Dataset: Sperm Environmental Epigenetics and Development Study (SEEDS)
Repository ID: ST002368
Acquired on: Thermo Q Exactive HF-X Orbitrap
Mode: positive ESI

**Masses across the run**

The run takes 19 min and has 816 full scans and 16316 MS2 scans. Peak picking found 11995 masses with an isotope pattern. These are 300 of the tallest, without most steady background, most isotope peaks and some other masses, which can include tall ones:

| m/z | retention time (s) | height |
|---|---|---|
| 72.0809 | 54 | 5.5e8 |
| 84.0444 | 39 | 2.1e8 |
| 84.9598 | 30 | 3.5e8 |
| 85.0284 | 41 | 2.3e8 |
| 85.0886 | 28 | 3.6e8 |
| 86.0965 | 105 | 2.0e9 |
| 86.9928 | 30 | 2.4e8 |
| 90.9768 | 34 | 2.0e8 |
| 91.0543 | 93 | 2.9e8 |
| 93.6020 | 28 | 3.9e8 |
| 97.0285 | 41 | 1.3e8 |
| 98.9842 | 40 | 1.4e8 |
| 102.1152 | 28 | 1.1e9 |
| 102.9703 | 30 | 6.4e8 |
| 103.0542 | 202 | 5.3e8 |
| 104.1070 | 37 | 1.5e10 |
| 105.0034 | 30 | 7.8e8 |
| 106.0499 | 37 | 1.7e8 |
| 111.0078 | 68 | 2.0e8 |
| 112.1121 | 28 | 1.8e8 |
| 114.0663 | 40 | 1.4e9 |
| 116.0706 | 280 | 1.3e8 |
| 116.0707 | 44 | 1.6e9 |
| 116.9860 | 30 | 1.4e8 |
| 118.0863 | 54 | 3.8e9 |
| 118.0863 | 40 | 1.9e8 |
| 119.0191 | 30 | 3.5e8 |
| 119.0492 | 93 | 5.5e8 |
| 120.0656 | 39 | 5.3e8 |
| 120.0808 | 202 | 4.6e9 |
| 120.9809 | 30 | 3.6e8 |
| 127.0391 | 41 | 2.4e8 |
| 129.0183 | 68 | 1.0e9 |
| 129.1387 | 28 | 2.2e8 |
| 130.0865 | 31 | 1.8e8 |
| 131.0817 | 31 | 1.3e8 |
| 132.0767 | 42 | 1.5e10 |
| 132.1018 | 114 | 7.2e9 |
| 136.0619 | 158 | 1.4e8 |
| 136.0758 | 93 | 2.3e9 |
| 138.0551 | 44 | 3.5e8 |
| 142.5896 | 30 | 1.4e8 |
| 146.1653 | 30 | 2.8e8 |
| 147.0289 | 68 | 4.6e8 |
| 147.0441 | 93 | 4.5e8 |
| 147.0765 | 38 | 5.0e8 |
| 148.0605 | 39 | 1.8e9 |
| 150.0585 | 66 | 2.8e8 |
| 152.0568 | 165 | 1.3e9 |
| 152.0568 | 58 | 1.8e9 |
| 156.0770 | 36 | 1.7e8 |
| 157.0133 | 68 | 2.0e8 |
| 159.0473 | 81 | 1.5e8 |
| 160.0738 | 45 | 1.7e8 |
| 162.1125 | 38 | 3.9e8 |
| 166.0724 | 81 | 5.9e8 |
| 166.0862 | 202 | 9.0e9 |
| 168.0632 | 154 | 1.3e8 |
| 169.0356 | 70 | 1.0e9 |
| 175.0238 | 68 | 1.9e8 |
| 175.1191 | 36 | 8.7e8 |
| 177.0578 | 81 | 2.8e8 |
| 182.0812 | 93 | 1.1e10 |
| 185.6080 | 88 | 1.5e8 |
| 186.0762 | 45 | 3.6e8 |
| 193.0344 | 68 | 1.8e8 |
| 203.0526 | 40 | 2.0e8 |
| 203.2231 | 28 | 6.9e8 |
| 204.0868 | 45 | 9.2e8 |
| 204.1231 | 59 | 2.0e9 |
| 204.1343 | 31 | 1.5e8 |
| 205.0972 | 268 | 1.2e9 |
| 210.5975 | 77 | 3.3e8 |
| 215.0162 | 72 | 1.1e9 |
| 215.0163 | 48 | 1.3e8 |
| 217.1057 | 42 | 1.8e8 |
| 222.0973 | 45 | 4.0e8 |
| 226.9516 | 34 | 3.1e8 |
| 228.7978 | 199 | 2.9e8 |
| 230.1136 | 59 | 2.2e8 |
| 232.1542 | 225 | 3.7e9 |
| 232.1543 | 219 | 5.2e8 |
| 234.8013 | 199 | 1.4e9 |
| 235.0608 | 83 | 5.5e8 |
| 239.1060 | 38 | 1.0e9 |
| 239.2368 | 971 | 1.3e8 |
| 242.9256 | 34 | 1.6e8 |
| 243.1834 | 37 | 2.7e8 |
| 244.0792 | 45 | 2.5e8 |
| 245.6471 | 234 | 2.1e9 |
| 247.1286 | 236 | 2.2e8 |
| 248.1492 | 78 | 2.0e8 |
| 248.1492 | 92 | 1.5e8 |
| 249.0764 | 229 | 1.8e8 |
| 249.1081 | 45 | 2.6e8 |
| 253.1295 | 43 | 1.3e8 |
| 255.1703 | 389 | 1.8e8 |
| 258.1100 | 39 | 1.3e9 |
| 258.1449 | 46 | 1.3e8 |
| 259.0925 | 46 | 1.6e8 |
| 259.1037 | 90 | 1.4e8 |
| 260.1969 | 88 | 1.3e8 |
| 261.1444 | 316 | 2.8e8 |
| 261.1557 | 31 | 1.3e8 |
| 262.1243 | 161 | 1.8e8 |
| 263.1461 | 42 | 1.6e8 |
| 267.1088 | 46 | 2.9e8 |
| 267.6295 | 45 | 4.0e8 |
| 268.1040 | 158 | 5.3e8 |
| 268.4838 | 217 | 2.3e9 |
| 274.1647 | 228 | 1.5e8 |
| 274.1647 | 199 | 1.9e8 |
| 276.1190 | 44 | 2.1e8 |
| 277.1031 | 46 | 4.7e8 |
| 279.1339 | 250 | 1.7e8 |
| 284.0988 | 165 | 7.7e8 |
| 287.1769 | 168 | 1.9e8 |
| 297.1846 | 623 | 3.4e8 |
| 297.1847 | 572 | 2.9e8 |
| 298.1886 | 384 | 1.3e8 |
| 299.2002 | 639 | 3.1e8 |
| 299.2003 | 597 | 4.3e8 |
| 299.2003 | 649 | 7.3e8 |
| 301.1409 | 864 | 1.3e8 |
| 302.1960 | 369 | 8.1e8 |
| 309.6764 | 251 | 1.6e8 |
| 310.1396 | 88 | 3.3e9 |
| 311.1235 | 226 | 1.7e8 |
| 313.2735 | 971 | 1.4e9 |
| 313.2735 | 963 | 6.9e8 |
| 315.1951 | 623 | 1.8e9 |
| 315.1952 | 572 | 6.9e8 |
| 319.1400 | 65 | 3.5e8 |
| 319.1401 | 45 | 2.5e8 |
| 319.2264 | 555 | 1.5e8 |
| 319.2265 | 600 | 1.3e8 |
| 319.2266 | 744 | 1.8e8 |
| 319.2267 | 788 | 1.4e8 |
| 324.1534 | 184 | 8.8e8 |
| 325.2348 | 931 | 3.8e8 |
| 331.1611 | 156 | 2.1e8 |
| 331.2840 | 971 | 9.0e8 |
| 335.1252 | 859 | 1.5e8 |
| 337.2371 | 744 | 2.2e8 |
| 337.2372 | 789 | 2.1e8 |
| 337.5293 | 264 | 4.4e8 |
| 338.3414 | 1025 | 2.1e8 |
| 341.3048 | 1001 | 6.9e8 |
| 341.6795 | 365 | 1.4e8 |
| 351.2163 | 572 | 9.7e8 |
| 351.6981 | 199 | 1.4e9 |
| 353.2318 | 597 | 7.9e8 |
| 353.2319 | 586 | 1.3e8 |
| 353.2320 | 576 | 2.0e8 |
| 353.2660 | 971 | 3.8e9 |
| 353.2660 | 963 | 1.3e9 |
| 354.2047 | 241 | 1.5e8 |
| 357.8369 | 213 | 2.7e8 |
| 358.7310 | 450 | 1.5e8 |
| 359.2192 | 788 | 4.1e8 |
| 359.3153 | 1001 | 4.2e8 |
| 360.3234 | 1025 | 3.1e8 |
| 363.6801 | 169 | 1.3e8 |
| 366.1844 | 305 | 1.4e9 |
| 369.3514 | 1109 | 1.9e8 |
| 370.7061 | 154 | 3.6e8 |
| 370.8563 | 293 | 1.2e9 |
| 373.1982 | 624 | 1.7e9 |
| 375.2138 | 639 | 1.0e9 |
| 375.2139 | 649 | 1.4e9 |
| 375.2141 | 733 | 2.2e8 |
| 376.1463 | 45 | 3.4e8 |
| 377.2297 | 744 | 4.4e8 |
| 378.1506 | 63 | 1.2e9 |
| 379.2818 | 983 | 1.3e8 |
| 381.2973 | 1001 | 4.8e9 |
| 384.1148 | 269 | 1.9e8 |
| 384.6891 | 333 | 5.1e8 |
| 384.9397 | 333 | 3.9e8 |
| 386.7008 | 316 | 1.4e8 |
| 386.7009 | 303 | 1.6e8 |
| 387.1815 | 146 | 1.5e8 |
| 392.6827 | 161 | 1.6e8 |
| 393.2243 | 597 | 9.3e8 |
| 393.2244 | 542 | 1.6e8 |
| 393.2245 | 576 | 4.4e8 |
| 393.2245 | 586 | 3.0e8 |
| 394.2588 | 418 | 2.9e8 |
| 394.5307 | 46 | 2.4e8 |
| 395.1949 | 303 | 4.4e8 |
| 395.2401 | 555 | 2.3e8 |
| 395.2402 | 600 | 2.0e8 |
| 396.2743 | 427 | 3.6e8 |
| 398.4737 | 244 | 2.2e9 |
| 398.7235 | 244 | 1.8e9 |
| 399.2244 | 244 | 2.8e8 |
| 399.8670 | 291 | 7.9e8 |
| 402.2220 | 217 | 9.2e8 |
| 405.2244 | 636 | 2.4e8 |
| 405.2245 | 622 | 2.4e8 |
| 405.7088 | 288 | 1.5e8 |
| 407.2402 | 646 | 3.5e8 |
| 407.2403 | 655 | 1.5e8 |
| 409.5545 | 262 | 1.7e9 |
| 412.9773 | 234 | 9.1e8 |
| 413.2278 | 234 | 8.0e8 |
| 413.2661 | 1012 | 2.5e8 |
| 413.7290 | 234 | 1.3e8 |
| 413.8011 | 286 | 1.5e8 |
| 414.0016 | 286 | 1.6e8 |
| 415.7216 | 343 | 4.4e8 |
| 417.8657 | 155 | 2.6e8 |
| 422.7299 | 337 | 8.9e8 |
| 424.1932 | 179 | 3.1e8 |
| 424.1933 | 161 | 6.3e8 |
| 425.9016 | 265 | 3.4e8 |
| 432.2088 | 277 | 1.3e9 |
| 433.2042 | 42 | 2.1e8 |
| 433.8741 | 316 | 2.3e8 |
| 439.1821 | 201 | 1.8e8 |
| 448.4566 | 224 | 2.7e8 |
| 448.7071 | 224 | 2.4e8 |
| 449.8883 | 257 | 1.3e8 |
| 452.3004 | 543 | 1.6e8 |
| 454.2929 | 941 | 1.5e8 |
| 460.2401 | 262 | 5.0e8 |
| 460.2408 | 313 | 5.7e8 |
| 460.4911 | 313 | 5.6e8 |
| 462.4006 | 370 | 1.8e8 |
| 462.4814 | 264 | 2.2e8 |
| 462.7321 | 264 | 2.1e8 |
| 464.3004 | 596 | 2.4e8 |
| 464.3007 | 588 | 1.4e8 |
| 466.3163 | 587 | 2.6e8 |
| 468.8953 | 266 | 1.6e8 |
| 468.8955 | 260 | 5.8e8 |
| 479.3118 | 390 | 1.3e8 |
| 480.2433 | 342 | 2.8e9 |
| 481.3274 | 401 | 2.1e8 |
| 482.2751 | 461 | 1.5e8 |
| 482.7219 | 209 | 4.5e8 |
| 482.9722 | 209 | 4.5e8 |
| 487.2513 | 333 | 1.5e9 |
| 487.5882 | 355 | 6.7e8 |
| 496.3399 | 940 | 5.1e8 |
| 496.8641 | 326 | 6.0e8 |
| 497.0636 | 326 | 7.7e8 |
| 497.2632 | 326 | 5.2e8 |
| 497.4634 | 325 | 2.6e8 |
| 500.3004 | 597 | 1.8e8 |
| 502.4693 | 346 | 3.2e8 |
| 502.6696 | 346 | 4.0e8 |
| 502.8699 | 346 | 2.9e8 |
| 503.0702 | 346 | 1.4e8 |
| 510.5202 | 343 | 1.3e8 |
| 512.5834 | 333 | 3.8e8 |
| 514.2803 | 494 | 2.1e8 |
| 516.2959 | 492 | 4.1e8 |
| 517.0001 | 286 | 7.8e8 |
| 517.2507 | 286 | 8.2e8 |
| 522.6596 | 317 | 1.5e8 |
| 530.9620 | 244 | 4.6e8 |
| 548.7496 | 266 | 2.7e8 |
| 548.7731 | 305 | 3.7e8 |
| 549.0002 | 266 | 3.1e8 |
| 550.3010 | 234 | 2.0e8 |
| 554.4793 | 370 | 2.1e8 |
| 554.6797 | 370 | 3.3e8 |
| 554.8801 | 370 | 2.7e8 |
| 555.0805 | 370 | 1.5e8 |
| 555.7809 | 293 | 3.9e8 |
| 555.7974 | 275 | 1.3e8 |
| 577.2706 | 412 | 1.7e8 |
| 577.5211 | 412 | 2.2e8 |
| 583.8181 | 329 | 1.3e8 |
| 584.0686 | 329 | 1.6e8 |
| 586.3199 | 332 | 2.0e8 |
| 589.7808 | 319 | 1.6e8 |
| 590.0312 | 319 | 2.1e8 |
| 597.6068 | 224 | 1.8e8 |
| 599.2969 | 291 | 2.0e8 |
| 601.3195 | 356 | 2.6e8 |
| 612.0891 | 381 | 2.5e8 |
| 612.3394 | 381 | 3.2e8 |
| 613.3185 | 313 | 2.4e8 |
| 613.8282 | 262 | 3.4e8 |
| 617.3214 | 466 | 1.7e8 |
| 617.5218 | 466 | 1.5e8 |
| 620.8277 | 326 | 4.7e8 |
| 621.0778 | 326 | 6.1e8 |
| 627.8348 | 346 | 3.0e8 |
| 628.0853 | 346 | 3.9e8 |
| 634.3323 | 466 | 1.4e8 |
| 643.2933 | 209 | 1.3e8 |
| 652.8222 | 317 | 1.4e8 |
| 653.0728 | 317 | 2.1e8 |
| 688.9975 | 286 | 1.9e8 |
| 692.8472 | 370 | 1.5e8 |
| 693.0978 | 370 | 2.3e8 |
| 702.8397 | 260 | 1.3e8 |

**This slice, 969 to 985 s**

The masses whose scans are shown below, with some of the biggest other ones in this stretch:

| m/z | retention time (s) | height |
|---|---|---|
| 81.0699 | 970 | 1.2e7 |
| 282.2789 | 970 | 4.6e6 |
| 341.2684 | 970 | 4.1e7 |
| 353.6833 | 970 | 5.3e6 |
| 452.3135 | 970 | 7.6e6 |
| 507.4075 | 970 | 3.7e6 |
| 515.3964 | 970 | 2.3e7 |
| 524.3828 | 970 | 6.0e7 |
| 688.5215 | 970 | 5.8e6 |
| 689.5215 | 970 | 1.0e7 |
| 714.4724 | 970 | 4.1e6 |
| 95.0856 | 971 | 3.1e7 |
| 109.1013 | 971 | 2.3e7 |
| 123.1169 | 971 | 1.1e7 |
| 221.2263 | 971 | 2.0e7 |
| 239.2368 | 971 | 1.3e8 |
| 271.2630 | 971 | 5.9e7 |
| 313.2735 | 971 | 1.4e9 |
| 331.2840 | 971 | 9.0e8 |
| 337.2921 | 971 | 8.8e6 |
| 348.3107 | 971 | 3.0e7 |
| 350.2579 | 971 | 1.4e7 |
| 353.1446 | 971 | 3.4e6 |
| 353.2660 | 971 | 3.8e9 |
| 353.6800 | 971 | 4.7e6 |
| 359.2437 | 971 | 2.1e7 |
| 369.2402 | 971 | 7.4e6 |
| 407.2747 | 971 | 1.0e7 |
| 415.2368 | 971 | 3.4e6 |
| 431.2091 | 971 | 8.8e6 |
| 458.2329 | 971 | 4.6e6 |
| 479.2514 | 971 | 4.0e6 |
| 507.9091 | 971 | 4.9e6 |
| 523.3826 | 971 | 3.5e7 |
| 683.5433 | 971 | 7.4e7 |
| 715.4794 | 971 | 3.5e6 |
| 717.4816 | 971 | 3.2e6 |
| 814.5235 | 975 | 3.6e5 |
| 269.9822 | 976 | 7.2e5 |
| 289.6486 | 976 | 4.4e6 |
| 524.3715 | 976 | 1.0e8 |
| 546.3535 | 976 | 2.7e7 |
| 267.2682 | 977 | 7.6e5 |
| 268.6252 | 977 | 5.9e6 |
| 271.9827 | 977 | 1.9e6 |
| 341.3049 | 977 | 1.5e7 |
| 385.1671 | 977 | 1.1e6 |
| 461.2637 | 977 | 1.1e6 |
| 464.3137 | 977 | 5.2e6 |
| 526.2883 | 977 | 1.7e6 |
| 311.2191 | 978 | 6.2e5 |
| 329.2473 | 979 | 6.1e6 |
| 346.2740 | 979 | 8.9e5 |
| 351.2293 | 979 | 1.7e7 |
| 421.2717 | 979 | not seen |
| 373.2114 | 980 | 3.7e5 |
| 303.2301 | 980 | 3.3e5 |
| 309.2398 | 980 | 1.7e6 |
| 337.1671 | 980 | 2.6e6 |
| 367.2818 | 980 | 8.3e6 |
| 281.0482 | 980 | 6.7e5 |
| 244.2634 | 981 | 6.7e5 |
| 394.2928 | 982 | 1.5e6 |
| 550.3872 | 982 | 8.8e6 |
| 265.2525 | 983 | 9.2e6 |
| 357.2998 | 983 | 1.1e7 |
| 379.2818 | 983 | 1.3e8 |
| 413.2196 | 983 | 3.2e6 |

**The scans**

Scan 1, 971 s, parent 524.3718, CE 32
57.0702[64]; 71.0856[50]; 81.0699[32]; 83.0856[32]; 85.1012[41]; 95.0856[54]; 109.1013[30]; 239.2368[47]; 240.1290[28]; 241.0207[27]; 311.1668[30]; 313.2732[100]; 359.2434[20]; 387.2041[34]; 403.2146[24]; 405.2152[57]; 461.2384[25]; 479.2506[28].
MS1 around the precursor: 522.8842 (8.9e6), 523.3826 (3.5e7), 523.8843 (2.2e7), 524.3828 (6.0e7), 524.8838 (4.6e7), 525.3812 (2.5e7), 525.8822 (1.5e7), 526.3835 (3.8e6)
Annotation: Best ion formula, uncertain: C26H55NO7P+. The spectrum may be mixed.

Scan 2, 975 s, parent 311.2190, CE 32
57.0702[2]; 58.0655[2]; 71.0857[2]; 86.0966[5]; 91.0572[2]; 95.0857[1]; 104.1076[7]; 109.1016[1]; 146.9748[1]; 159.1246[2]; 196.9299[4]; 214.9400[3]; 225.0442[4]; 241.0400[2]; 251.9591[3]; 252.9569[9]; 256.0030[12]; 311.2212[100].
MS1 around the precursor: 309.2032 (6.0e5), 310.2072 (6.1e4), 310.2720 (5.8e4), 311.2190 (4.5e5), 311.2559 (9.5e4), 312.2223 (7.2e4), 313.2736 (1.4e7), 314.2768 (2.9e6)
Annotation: Reads as siloxane background ion. This scan alone may not settle the call.

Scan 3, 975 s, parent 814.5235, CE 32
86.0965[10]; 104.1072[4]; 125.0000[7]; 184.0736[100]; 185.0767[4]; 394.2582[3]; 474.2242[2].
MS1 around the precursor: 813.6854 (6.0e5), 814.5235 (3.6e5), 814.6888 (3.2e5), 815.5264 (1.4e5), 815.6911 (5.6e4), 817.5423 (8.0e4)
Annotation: Fragments: 184.0736 C5H15NO4P+, 125.0000 C2H6O4P+, 86.0965 C5H12N+. Best ion formula, uncertain: C43H77NO11P+. Likely class: Glycerophospholipids.

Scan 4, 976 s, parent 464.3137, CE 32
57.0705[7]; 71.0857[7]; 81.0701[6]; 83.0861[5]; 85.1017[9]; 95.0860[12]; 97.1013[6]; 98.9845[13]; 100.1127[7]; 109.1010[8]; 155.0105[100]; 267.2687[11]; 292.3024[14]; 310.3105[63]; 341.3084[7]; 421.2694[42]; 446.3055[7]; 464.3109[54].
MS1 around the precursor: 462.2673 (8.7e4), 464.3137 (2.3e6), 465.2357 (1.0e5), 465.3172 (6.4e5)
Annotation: Fragments with one fitting formula: 109.1010 C8H13+, 100.1127 C6H14N+, 95.0860 C7H11+, 85.1017 C6H13+, 57.0705 C4H9+. No confident formula. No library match.

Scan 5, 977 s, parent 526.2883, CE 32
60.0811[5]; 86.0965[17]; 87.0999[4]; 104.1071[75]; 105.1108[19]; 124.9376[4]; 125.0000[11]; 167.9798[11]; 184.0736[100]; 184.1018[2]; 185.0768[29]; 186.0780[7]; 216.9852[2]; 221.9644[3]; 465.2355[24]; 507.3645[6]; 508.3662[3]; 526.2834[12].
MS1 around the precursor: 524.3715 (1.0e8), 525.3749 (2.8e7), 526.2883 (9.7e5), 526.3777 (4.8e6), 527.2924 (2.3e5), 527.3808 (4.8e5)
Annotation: Fragments with one fitting formula: 104.1071 C5H14NO+, 86.0965 C5H12N+, 60.0811 C3H10N+. Possible markers: 104.1071 (choline). No confident formula. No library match. The spectrum may be mixed.

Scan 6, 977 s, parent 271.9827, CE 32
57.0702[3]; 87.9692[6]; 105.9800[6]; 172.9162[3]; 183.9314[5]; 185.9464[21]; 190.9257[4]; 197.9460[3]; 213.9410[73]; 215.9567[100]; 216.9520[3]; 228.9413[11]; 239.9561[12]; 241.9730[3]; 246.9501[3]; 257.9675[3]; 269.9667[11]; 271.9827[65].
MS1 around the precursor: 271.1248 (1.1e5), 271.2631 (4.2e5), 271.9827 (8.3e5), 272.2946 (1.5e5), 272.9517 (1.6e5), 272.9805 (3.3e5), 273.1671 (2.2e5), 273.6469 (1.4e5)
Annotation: Reads as inorganic or metal-containing ion.

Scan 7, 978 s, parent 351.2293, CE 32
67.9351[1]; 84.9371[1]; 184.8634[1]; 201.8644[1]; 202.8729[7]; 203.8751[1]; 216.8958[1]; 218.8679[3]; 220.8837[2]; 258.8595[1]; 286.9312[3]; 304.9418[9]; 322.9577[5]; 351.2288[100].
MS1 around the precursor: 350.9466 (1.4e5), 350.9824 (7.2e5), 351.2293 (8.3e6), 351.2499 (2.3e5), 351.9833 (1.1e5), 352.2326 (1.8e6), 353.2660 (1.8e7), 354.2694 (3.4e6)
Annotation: The ion is C22H32NaO2+. This ion alone may not settle the call.

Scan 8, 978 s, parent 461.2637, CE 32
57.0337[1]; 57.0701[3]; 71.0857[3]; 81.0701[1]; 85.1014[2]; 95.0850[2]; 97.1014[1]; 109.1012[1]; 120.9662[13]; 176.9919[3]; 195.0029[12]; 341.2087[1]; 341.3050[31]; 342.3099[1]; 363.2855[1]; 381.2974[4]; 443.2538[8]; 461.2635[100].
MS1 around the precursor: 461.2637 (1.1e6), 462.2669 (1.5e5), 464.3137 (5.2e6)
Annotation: Losses from the precursor: H2O to 443.2538, HPO3 to 381.2974. The ion is C21H43NaO7P+.

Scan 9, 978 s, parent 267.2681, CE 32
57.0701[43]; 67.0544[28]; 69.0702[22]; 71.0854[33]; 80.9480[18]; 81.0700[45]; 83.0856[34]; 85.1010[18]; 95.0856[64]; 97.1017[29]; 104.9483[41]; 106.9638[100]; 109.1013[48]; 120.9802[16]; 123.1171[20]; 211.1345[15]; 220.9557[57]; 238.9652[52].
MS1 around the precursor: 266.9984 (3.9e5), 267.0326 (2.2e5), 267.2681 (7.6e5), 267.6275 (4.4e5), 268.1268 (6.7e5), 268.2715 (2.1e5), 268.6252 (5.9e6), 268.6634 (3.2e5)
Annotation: Best ion formula, uncertain: C18H35O+. The spectrum may be mixed.

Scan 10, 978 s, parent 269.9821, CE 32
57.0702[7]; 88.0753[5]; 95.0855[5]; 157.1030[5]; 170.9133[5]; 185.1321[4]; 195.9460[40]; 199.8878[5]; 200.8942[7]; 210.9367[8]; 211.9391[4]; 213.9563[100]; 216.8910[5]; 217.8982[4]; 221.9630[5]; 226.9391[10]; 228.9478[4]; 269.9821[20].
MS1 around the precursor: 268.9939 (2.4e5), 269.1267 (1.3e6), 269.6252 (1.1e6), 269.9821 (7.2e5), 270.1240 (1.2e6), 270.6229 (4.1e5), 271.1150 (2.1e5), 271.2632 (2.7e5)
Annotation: Reads as inorganic or metal-containing ion. The spectrum may be mixed.

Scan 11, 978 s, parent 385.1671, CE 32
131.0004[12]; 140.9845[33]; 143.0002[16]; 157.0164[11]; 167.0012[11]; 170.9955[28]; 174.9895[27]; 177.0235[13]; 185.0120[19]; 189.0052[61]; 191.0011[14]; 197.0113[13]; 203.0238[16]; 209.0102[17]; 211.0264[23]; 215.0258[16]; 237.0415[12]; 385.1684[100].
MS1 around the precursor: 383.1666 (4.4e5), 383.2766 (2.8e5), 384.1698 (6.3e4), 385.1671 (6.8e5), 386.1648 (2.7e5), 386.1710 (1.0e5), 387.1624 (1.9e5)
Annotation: Likely nickel adduct ion: NiC14H35N2O4S+.

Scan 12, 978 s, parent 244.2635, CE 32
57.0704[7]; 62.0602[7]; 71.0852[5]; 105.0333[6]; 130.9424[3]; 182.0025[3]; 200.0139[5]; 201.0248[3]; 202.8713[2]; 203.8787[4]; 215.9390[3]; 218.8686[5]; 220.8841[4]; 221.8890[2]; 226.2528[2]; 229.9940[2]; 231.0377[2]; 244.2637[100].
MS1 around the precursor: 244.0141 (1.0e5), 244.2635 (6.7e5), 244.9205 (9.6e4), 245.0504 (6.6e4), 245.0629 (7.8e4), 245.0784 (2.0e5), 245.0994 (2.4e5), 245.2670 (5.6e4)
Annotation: Losses from the precursor: H2O to 226.2528. Assigned ions: 62.0602 C2H8NO+, 57.0704 C4H9+. Ion C15H34NO+, likely [M+H]+ of C15H33NO; structure open.

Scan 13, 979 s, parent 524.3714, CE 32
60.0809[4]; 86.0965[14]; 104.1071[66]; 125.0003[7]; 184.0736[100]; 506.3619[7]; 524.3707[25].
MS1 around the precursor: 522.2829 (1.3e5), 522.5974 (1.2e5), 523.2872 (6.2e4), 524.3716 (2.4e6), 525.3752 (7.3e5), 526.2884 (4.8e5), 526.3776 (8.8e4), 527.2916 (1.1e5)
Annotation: Fragments are those of a lysophosphatidylcholine. Mass fits LPC 18:0, C26H54NO7P, as [M+H]+. Branching and the place of the chain on the backbone are not determined.

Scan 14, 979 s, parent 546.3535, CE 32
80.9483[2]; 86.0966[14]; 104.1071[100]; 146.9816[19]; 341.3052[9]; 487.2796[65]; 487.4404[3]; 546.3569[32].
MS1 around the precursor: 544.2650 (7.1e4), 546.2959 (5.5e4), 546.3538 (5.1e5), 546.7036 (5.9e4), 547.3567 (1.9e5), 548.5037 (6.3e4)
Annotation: Comes out with scan 13, and the two masses fit one molecule, C26H54NO7P, as [M+H]+ there and [M+Na]+ here. LPC 18:0, C26H54NO7P, [M+Na]+ (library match). Branching and the place of the chain on the backbone are not determined.

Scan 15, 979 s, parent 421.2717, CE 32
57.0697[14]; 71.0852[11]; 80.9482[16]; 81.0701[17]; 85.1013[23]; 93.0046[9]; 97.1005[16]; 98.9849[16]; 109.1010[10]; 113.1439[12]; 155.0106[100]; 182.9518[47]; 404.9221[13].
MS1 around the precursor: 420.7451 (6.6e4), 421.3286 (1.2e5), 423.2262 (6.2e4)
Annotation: Best ion formula, uncertain: C21H42O6P+.
Candidates for C21H41O6P [M+H]+, with the chance of each: CPA(18:0/0:0), CCCCCCCCCCCCCCCCCC(=O)OCC1COP(=O)(O)O1, p=0.41; not listed, p=0.59

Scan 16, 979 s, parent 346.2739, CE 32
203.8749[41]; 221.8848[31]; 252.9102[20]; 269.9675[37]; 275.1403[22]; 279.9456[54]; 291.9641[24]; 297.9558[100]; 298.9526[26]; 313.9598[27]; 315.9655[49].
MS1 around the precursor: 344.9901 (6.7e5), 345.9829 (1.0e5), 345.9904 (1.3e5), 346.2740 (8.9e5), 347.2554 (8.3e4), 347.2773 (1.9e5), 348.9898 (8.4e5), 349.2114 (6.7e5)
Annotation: Comes out with scan 7, and the two masses fit one molecule, C22H32O2, as [M+Na]+ there and [M+NH4]+ here. That would make the ion C22H36NO2+.

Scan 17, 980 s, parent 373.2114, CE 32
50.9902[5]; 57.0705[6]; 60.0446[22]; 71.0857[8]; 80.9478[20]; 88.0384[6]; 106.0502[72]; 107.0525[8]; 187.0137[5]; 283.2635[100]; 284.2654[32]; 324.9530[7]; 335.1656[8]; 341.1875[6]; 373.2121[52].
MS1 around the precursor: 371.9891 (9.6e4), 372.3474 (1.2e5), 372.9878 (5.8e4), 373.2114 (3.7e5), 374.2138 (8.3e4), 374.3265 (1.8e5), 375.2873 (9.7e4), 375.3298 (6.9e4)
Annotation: Fragments with one fitting formula: 106.0502 C3H8NO3+, 71.0857 C5H11+, 60.0446 C2H6NO+. No confident formula. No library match.

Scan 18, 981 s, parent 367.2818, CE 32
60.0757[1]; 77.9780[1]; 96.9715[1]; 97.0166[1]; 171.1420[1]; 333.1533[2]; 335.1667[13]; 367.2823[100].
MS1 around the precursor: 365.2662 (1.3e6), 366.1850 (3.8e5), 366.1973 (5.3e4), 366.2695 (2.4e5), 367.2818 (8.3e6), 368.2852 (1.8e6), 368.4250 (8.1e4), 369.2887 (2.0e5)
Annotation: Best ion formula, uncertain: C20H40NaO4+. This ion alone may not settle the call.

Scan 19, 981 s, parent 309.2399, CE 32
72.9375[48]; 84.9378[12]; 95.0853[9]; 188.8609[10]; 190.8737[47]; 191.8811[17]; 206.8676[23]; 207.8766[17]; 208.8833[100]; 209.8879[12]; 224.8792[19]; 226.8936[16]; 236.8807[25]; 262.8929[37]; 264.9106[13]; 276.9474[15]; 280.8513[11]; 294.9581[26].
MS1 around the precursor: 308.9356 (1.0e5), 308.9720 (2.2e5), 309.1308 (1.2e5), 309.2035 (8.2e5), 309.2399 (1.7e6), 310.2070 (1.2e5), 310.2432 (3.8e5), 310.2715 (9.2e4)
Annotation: Fragments with one fitting formula: 95.0853 C7H11+. No confident formula. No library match.

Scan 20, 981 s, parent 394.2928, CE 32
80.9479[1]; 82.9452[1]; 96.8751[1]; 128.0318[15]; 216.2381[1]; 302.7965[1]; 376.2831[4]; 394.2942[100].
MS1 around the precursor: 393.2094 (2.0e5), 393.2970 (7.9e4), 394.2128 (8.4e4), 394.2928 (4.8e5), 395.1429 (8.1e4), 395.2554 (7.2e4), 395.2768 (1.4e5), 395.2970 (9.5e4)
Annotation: Losses from the precursor: H2O to 376.2831. Best ion formula, uncertain: C21H41NNaO4+.
Candidates for C21H41NO4 [M+Na]+, with the chance of each: Ser-C18:0, CCCCCCCCCCCCCCCCCC(=O)NC(CO)C(=O)O, p=0.12; not listed, p=0.88

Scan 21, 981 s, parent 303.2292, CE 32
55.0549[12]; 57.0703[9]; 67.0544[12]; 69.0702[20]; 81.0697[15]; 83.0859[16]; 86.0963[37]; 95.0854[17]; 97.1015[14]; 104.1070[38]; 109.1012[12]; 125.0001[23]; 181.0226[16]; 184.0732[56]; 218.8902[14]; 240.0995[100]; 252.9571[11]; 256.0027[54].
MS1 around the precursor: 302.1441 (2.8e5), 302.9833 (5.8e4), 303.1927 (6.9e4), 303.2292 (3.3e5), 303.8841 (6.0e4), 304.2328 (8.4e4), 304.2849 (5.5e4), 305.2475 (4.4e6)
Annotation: Fragments with one fitting formula: 104.1070 C5H14NO+, 95.0854 C7H11+, 86.0963 C5H12N+, 83.0859 C6H11+, 69.0702 C5H9+. Possible markers: 104.1070 (choline). No confident formula. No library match.

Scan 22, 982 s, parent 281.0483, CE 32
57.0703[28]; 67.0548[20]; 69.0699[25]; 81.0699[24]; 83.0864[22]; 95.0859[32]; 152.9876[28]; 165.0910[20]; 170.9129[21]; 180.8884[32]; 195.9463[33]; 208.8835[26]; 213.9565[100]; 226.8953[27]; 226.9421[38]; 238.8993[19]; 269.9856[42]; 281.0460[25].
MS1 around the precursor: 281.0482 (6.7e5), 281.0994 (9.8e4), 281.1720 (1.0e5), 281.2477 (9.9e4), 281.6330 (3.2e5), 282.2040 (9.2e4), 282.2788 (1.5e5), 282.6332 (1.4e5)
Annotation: Reads as inorganic or metal-containing ion. This scan alone may not settle the call. The spectrum may be mixed.

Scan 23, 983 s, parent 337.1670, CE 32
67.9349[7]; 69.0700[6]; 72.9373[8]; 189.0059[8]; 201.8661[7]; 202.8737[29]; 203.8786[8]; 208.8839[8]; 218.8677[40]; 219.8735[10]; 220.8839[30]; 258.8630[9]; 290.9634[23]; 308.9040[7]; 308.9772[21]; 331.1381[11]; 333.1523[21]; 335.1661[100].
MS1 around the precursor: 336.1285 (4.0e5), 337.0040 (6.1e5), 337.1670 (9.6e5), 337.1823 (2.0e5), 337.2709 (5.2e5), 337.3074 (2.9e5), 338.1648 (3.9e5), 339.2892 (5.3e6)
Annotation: Reads as metal adduct ion. This scan alone may not settle the call. The spectrum may be mixed.

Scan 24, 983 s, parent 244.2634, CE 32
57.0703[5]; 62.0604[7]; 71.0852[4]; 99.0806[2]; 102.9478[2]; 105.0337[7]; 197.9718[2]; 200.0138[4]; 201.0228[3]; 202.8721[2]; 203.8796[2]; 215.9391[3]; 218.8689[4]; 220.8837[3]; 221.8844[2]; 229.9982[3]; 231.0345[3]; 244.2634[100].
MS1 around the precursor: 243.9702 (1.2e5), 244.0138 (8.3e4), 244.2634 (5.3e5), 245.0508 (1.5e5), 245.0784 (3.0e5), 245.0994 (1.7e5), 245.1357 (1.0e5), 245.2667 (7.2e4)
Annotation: Ion C15H34NO+, likely [M+H]+ of C15H33NO; structure open.

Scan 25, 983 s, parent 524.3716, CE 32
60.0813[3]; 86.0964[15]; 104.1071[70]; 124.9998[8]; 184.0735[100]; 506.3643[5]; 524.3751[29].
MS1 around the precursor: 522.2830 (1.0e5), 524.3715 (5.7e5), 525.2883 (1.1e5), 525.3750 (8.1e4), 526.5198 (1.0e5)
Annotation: Fragments are those of a lysophosphatidylcholine. Mass fits LPC 18:0, C26H54NO7P, as [M+H]+. The spectrum gives chain length, not branching or attachment site.

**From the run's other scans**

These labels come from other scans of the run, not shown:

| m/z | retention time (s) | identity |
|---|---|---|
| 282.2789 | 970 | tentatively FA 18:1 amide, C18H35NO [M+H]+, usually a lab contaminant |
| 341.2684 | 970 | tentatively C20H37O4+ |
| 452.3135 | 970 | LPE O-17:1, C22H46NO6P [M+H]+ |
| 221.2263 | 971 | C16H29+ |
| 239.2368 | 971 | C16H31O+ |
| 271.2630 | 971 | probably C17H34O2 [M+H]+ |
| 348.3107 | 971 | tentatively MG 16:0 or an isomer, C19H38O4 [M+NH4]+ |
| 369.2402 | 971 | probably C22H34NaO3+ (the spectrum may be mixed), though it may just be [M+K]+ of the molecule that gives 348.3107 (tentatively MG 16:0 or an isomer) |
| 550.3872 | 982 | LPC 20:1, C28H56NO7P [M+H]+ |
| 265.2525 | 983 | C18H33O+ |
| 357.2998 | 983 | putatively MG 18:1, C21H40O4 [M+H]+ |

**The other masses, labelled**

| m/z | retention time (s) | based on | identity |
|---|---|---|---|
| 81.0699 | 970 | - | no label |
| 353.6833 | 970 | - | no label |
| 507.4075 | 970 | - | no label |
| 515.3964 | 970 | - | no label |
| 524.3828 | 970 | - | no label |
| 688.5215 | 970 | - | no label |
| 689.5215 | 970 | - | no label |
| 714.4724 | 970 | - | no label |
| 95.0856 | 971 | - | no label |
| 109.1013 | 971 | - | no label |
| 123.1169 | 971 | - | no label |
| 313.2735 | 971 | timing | probably [M+H-H2O]+ of the molecule that gives 348.3107 (tentatively MG 16:0 or an isomer) |
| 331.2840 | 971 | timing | probably [M+H]+ of the molecule that gives 348.3107 (tentatively MG 16:0 or an isomer) |
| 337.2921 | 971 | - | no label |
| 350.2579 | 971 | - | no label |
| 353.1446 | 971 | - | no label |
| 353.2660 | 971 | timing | probably [M+Na]+ of the molecule that gives 348.3107 (tentatively MG 16:0 or an isomer) |
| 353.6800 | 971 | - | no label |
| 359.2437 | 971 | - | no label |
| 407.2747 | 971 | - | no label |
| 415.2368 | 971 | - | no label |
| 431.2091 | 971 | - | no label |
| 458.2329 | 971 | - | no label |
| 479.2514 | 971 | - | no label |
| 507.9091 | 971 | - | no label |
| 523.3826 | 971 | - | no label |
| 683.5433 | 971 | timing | probably [2M+Na]+ of the molecule that gives 348.3107 (tentatively MG 16:0 or an isomer) |
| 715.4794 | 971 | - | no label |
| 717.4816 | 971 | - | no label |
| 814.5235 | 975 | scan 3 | tentatively C43H77NO11P+ |
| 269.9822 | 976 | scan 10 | probably an inorganic or metal-containing ion |
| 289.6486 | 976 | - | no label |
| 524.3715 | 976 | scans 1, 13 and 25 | LPC 18:0, C26H54NO7P [M+H]+ |
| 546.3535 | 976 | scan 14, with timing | probably [M+Na]+ of the molecule that gives 524.3715 (LPC 18:0) |
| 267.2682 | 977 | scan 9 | tentatively C18H35O+ (the spectrum may be mixed) |
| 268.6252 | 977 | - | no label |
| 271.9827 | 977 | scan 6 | probably an inorganic or metal-containing ion |
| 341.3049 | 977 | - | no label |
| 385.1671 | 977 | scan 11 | probably a nickel adduct ion |
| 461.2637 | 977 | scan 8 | probably C21H43NaO7P+ |
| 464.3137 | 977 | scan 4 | no label |
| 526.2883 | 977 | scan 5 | no label |
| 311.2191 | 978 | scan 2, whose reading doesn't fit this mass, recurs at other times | no label (perhaps background, or a peak's tail) |
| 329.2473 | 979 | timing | probably [M+H]+ of the molecule that gives 351.2293 (C22H32O2) |
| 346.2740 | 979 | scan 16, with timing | probably [M+NH4]+ of the molecule that gives 351.2293 (C22H32O2) |
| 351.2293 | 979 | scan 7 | probably C22H32NaO2+, which with 329.2473 and 346.2740 fits [M+Na]+ of C22H32O2 |
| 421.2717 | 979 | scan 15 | tentatively C21H42O6P+ (not in the survey scan, so doubtful) |
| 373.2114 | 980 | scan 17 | no label |
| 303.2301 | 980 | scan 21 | no label |
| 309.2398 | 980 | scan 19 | no label |
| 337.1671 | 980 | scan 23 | probably a metal adduct ion |
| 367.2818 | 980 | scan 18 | tentatively C20H40NaO4+ |
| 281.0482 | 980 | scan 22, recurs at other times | probably an inorganic or metal-containing ion (perhaps background, or a peak's tail) |
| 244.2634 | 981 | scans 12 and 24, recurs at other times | probably C15H33NO [M+H]+ (perhaps background, or a peak's tail) |
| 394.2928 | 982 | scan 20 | tentatively C21H41NNaO4+ |
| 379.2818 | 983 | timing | probably [M+Na]+ of the molecule that gives 357.2998 (putatively MG 18:1) |
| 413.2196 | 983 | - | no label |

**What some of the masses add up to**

- At 971 s, 5 masses probably come from one molecule, tentatively MG 16:0 or an isomer (C19H38O4): 348.3107 [M+NH4]+, 331.2840 [M+H]+, 353.2660 [M+Na]+, 313.2735 [M+H-H2O]+ and 683.5433 [2M+Na]+.
- At 976 s, 2 masses probably come from one molecule, LPC 18:0 (C26H54NO7P): 524.3715 [M+H]+ and 546.3535 [M+Na]+.
- At 979 s, 3 masses probably come from one molecule, C22H32O2: 351.2293 [M+Na]+, 329.2473 [M+H]+ and 346.2740 [M+NH4]+.
- At 983 s, 2 masses probably come from one molecule, putatively MG 18:1 (C21H40O4): 357.2998 [M+H]+ and 379.2818 [M+Na]+.